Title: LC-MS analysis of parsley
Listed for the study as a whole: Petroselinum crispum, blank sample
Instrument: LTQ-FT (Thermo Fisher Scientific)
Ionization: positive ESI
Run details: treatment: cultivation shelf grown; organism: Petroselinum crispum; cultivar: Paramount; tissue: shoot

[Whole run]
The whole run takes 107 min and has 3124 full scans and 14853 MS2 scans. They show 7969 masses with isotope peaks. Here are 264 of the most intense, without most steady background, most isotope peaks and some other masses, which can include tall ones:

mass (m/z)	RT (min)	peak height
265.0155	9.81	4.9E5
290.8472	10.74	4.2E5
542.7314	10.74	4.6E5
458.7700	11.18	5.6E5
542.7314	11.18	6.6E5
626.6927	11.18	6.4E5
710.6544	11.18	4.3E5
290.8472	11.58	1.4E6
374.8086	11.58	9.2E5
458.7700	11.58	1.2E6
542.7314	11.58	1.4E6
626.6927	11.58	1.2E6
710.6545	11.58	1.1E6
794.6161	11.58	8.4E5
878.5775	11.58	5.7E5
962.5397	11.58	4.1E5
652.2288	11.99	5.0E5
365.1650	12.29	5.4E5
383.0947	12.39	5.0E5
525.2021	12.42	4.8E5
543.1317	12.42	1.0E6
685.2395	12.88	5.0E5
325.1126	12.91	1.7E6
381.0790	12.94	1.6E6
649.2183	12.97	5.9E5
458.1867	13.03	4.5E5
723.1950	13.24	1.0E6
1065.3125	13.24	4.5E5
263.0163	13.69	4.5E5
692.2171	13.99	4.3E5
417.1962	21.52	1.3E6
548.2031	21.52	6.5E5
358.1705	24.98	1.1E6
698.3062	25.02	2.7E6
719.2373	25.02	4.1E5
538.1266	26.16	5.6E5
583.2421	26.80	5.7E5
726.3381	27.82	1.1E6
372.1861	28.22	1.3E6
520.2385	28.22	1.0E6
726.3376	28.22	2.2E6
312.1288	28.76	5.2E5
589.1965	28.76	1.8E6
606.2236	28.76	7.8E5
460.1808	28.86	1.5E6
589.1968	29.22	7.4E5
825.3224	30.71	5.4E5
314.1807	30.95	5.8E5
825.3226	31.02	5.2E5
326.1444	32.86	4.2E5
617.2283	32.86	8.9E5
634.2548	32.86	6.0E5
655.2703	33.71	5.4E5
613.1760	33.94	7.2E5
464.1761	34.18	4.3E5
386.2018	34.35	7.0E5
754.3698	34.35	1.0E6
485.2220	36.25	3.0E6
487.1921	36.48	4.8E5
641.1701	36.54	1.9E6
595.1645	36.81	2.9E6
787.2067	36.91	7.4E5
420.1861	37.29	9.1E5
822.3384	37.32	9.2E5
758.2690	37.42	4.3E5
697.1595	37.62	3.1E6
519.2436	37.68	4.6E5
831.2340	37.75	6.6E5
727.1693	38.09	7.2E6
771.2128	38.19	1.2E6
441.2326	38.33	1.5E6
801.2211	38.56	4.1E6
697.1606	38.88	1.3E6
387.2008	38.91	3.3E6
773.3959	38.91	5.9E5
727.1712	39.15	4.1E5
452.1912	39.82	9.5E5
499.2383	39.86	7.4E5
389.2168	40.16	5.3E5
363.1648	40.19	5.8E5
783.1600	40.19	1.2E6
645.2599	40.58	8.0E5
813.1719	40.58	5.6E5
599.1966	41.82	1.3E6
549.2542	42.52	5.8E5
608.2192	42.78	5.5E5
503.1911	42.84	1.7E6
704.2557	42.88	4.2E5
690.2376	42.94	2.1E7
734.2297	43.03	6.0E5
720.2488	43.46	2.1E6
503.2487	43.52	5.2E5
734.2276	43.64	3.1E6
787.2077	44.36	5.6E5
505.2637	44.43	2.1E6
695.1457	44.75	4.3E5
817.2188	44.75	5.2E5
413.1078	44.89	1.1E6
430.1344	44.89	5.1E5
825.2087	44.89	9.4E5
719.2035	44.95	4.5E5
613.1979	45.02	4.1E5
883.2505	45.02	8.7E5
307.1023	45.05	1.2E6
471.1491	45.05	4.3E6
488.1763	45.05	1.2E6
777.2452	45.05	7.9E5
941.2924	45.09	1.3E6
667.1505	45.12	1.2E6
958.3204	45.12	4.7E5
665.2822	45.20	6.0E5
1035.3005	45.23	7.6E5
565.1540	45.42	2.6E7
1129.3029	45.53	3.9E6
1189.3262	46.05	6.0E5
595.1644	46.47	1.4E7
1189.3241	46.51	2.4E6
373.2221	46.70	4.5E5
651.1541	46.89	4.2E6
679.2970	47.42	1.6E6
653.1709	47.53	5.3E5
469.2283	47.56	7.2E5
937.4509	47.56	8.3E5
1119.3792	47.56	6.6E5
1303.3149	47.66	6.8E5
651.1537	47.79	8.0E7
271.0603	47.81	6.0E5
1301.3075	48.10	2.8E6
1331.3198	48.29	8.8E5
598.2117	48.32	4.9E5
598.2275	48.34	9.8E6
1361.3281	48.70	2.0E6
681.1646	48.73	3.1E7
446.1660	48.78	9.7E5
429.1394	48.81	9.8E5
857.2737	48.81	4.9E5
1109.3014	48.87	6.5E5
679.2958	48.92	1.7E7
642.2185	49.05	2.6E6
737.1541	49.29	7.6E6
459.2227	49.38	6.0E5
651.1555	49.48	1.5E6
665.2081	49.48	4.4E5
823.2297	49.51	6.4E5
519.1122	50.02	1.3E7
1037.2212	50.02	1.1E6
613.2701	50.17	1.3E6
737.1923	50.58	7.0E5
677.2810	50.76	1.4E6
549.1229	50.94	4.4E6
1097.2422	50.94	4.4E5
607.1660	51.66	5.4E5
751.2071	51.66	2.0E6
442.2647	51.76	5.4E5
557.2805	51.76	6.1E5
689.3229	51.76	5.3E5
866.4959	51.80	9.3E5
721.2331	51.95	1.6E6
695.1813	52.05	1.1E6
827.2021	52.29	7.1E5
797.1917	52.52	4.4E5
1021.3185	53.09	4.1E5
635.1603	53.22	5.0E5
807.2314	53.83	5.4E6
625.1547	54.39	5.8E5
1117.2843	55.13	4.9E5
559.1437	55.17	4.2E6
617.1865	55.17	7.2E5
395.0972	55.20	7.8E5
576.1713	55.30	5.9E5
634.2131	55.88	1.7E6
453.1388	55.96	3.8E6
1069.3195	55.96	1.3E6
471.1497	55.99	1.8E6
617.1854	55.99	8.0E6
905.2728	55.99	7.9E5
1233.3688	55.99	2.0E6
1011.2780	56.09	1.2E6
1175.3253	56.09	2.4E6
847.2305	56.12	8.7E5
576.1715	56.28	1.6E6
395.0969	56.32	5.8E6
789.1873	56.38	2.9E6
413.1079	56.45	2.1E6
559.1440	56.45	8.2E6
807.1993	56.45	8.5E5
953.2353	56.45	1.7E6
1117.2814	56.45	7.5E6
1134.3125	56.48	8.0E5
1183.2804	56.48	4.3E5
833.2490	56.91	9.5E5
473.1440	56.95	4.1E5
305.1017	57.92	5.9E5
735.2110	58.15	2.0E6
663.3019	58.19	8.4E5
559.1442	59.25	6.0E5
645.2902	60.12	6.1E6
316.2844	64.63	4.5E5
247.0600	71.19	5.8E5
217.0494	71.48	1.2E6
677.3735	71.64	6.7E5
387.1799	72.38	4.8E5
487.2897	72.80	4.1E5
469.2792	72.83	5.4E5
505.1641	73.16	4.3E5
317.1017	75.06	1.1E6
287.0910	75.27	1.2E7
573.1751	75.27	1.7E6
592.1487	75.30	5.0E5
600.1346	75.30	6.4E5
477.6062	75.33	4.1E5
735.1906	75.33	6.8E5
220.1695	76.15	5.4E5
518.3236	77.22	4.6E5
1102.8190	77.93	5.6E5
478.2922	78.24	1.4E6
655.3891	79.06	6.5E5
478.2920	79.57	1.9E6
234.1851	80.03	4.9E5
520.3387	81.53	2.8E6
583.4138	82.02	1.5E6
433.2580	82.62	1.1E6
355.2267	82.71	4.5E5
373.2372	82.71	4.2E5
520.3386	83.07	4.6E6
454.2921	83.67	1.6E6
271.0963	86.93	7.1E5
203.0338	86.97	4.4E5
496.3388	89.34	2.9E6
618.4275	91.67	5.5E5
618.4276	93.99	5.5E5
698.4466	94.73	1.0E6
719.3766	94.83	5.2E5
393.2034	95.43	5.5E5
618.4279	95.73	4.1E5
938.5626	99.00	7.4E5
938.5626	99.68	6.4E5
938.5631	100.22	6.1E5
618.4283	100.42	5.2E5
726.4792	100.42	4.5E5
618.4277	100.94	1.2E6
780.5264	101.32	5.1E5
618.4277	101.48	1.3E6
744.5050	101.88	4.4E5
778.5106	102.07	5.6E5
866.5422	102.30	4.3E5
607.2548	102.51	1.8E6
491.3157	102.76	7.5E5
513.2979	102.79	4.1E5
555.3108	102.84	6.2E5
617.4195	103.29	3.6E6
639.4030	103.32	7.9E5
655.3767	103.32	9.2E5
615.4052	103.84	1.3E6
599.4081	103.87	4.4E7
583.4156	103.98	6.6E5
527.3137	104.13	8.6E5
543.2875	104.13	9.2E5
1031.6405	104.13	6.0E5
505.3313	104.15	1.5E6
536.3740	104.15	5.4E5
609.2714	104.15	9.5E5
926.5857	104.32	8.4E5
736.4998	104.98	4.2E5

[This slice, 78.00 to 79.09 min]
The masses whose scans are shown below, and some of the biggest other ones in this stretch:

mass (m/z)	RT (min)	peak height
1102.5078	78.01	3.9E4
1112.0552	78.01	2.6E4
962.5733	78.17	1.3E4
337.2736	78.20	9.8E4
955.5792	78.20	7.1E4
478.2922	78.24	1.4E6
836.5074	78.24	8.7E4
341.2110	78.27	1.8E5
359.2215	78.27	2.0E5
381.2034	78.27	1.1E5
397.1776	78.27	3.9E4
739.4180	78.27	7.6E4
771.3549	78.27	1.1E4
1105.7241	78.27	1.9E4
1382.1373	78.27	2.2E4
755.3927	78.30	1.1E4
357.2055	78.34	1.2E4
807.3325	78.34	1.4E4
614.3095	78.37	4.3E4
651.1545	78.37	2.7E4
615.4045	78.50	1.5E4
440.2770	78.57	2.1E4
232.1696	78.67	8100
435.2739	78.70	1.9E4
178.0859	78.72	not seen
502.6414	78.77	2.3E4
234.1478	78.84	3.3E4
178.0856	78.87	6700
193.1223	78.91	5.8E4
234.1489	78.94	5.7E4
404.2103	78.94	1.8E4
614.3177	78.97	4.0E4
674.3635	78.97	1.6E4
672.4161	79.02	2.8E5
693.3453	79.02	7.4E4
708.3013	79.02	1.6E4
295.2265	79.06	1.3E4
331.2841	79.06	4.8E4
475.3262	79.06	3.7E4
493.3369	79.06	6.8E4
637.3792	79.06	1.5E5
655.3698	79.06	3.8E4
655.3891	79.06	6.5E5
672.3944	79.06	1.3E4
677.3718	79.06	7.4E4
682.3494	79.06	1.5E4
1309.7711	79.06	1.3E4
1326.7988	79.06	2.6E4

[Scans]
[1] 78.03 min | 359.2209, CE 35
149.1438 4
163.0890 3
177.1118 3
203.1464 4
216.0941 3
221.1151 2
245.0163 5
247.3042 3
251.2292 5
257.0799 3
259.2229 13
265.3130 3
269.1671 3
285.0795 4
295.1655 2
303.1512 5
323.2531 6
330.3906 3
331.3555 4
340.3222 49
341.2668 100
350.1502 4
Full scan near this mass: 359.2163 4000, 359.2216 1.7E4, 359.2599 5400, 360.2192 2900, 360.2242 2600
Ion formula probably C22H31O4+. A better scan would help confirm this. Some main peaks are unassigned, so the spectrum may be mixed.

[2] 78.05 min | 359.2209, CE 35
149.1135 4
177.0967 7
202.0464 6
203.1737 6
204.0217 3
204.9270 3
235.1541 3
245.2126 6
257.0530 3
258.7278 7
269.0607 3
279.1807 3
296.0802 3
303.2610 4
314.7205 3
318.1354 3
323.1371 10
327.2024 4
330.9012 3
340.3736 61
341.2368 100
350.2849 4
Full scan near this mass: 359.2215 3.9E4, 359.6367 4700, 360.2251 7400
Ion formula probably C22H31O4+. A better scan would help confirm this. Some main peaks are unassigned, so the spectrum may be mixed.

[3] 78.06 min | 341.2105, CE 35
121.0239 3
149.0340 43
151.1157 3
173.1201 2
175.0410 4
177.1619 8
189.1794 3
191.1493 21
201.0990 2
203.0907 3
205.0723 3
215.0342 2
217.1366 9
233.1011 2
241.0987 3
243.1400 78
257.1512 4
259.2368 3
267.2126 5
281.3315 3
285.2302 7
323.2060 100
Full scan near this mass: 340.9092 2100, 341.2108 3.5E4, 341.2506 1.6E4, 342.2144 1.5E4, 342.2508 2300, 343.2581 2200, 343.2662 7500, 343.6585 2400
Ion formula probably C22H29O3+. A better scan would help confirm this. Some main peaks are unassigned, so the spectrum may be mixed.

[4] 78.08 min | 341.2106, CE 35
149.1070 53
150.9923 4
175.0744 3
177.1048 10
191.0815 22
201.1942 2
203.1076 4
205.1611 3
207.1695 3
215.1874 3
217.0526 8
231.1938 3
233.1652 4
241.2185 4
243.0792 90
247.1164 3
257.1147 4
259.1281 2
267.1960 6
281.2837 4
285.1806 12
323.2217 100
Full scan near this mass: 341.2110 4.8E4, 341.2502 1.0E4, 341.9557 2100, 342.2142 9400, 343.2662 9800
Ion formula probably C22H29O3+. A better scan would help confirm this. Some main peaks are unassigned, so the spectrum may be mixed.

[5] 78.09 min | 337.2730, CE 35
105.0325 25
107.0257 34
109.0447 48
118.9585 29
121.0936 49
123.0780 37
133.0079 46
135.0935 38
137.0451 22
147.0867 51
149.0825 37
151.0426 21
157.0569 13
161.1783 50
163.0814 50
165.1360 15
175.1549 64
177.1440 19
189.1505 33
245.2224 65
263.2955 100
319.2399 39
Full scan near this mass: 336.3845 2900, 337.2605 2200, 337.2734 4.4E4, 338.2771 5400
No confident match or formula.

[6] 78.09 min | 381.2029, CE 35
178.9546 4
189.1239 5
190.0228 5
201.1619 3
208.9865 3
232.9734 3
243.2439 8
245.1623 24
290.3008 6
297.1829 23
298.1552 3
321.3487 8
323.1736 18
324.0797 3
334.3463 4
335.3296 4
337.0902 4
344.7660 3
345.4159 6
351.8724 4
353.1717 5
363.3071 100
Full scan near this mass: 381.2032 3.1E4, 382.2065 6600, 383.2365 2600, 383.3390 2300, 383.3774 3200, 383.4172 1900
Appears at about the same time as scan 1, and the two masses fit one molecule, C22H30O4, as [M+H]+ there and [M+Na]+ here. That would make the ion C22H30NaO4+.

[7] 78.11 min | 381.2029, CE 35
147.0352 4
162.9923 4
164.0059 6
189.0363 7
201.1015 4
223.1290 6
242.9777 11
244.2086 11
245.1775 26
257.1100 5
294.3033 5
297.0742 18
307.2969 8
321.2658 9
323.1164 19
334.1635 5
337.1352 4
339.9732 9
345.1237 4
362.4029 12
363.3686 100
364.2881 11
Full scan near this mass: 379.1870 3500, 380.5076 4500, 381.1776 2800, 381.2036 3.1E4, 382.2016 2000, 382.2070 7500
Comes out with scan 1, and together they fit one molecule, C22H30O4, as [M+H]+ there and [M+Na]+ here. That would make the ion C22H30NaO4+.

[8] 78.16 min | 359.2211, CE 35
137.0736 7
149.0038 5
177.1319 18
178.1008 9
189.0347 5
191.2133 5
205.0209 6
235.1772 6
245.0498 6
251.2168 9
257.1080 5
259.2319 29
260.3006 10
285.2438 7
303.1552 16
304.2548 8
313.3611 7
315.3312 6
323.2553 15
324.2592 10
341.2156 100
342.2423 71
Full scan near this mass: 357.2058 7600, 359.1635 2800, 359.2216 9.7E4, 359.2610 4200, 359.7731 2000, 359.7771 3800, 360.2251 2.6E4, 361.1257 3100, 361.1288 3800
Ion formula probably C22H31O4+. Some main peaks are unassigned, so the spectrum may be mixed.

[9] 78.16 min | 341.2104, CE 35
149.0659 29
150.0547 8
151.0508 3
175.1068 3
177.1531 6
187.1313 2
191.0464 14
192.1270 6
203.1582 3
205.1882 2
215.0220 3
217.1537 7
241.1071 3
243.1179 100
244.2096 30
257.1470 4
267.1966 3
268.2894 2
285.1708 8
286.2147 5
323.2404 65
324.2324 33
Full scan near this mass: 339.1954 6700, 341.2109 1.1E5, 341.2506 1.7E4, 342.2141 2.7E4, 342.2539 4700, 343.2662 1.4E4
Ion formula probably C22H29O3+. This ion alone may not settle the call. Some main peaks are unassigned, so the spectrum may be mixed.

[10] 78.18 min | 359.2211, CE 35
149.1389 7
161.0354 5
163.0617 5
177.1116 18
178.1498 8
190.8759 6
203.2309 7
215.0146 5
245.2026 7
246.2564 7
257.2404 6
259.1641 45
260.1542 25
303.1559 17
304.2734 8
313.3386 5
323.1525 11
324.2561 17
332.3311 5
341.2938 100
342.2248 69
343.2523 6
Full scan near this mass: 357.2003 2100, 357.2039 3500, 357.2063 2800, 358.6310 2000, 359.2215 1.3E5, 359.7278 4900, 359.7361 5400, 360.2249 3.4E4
Ion formula probably C22H31O4+. A better scan would help confirm this. Some main peaks are unassigned, so the spectrum may be mixed.

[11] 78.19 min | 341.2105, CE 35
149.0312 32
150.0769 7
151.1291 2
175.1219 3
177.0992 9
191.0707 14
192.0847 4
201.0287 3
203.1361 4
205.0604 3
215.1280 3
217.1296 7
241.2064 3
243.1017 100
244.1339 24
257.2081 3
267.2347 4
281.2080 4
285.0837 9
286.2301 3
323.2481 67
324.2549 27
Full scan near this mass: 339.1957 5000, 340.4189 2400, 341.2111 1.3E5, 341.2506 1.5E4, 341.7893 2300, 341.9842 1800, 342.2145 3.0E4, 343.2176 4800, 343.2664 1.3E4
Ion formula probably C22H29O3+. Some main peaks are unassigned, so the spectrum may be mixed.

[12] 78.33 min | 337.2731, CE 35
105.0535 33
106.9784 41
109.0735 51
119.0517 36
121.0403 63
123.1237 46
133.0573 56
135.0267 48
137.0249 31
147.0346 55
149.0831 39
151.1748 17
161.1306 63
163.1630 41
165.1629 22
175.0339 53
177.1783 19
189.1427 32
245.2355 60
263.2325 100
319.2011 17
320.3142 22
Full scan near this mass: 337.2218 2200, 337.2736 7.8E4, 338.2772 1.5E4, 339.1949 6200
Ion formula probably C21H37O3+. Some main peaks are unassigned, so the spectrum may be mixed.

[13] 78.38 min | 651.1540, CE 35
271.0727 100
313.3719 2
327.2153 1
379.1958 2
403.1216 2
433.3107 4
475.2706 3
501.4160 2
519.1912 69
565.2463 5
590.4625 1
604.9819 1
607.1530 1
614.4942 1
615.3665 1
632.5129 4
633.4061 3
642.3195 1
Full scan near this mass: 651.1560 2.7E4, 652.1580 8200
Formula candidates: C23H32N4O16P+, score 0.08.

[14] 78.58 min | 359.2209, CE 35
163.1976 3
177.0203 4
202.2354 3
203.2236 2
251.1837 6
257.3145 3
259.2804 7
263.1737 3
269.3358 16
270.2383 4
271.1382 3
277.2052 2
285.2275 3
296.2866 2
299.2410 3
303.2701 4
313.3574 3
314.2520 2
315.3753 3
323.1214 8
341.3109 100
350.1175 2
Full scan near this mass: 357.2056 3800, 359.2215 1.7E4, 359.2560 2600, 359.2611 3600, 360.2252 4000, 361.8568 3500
Ion formula probably C22H31O4+. This ion alone may not settle the call. Some main peaks are unassigned, so the spectrum may be mixed.

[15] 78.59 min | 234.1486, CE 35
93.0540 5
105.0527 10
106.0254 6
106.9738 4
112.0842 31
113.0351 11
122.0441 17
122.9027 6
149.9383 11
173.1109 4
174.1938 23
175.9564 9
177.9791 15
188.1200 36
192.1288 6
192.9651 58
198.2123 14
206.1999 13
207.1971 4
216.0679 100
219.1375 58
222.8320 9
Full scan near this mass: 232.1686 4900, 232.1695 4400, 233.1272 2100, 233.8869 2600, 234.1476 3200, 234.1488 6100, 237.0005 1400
Ion formula probably C14H20NO2+. Some main peaks are unassigned, so the spectrum may be mixed.

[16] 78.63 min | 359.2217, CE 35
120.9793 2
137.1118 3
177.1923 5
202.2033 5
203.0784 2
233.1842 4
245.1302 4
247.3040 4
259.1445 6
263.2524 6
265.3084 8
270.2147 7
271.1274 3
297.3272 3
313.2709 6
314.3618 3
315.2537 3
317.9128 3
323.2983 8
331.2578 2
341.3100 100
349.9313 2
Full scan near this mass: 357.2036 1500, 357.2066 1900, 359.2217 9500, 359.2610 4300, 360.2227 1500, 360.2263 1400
Ion formula probably C22H31O4+. This ion alone may not settle the call. Some main peaks are unassigned, so the spectrum may be mixed.

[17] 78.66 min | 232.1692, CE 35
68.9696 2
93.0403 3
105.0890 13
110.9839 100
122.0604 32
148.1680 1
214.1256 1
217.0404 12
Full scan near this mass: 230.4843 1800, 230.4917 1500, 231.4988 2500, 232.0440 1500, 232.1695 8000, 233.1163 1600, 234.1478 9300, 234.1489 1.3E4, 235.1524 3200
Ion formula probably C15H22NO+. Some main peaks are unassigned, so the spectrum may be mixed.

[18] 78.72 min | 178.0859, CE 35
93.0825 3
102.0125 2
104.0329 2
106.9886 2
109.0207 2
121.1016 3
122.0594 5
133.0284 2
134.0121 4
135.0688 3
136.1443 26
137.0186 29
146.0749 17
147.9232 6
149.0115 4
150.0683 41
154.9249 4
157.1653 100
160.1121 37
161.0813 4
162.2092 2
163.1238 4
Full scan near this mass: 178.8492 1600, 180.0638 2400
Ion formula probably C10H12NO2+. Some main peaks are unassigned, so the spectrum may be mixed.

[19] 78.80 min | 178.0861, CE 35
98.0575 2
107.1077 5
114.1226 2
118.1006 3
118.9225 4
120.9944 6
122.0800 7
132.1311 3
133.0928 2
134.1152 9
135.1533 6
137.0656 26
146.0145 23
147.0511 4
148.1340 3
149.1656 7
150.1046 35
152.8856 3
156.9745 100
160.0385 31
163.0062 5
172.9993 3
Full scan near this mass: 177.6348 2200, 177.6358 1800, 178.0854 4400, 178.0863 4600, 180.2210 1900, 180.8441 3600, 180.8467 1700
Ion formula probably C10H12NO2+. Some main peaks are unassigned, so the spectrum may be mixed. The spectrum may be mixed.

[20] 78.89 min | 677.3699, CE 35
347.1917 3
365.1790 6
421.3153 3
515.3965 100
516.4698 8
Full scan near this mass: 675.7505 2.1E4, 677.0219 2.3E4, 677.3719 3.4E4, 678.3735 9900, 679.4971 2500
Formula candidates: C35H60NaO7P2+, score 0.54. Top candidate: [M+Na]+ of C35H60O7P2.

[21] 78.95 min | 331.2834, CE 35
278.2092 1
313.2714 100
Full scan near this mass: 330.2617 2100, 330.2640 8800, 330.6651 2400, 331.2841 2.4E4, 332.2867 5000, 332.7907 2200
Ion formula probably C19H39O4+.

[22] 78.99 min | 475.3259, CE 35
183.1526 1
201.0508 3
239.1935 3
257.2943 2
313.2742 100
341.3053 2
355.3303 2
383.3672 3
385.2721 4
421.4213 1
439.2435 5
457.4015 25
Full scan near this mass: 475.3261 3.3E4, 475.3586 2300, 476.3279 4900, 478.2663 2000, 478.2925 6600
Mass differences fit C6H10O5 to 313.2742. Formula candidates: C25H47O8+, score 0.47.

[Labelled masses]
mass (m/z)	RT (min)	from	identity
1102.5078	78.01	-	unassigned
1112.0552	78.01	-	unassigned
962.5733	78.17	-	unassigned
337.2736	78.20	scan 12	tentatively C21H37O3+ (the spectrum may be mixed)
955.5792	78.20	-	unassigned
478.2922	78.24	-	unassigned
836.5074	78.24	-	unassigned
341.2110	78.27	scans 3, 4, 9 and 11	tentatively C22H29O3+ (the spectrum may be mixed)
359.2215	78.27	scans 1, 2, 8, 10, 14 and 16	tentatively C22H31O4+ (the spectrum may be mixed), which with 381.2034, 397.1776, 739.4180 and 755.3927 fits [M+H]+ of C22H30O4
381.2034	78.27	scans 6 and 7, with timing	probably [M+Na]+ of the molecule that gives 359.2215 (tentatively C22H30O4)
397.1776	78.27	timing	probably [M+K]+ of the molecule that gives 359.2215 (tentatively C22H30O4)
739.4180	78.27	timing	probably [2M+Na]+ of the molecule that gives 359.2215 (tentatively C22H30O4)
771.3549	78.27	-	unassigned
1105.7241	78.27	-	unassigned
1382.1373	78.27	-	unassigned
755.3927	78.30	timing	probably [2M+K]+ of the molecule that gives 359.2215 (tentatively C22H30O4)
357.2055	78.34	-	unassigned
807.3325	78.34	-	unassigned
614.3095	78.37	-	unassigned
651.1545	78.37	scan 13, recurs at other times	unassigned (perhaps background, or a peak's tail)
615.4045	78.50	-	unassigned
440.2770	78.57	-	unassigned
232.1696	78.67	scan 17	tentatively C15H22NO+ (the spectrum may be mixed)
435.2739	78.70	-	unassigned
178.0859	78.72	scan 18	tentatively C10H12NO2+ (the spectrum may be mixed) (not in the survey scan, so doubtful)
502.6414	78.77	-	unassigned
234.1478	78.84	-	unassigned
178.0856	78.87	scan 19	tentatively C10H12NO2+ (the spectrum may be mixed)
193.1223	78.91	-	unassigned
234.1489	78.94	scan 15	tentatively C14H20NO2+ (the spectrum may be mixed)
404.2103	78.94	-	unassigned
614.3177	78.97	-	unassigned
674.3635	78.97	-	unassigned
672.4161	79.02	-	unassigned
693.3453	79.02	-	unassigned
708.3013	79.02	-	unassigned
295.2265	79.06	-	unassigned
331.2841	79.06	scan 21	tentatively C19H39O4+
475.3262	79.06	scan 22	unassigned
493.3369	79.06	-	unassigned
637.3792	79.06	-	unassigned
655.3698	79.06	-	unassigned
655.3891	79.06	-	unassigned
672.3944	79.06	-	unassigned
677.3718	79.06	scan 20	unassigned
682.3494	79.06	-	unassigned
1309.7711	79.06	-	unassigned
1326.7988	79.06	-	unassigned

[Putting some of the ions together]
- At 78.27 min, 5 masses probably come from one molecule, C22H30O4: 359.2215 [M+H]+, 381.2034 [M+Na]+, 397.1776 [M+K]+, 739.4180 [2M+Na]+ and 755.3927 [2M+K]+.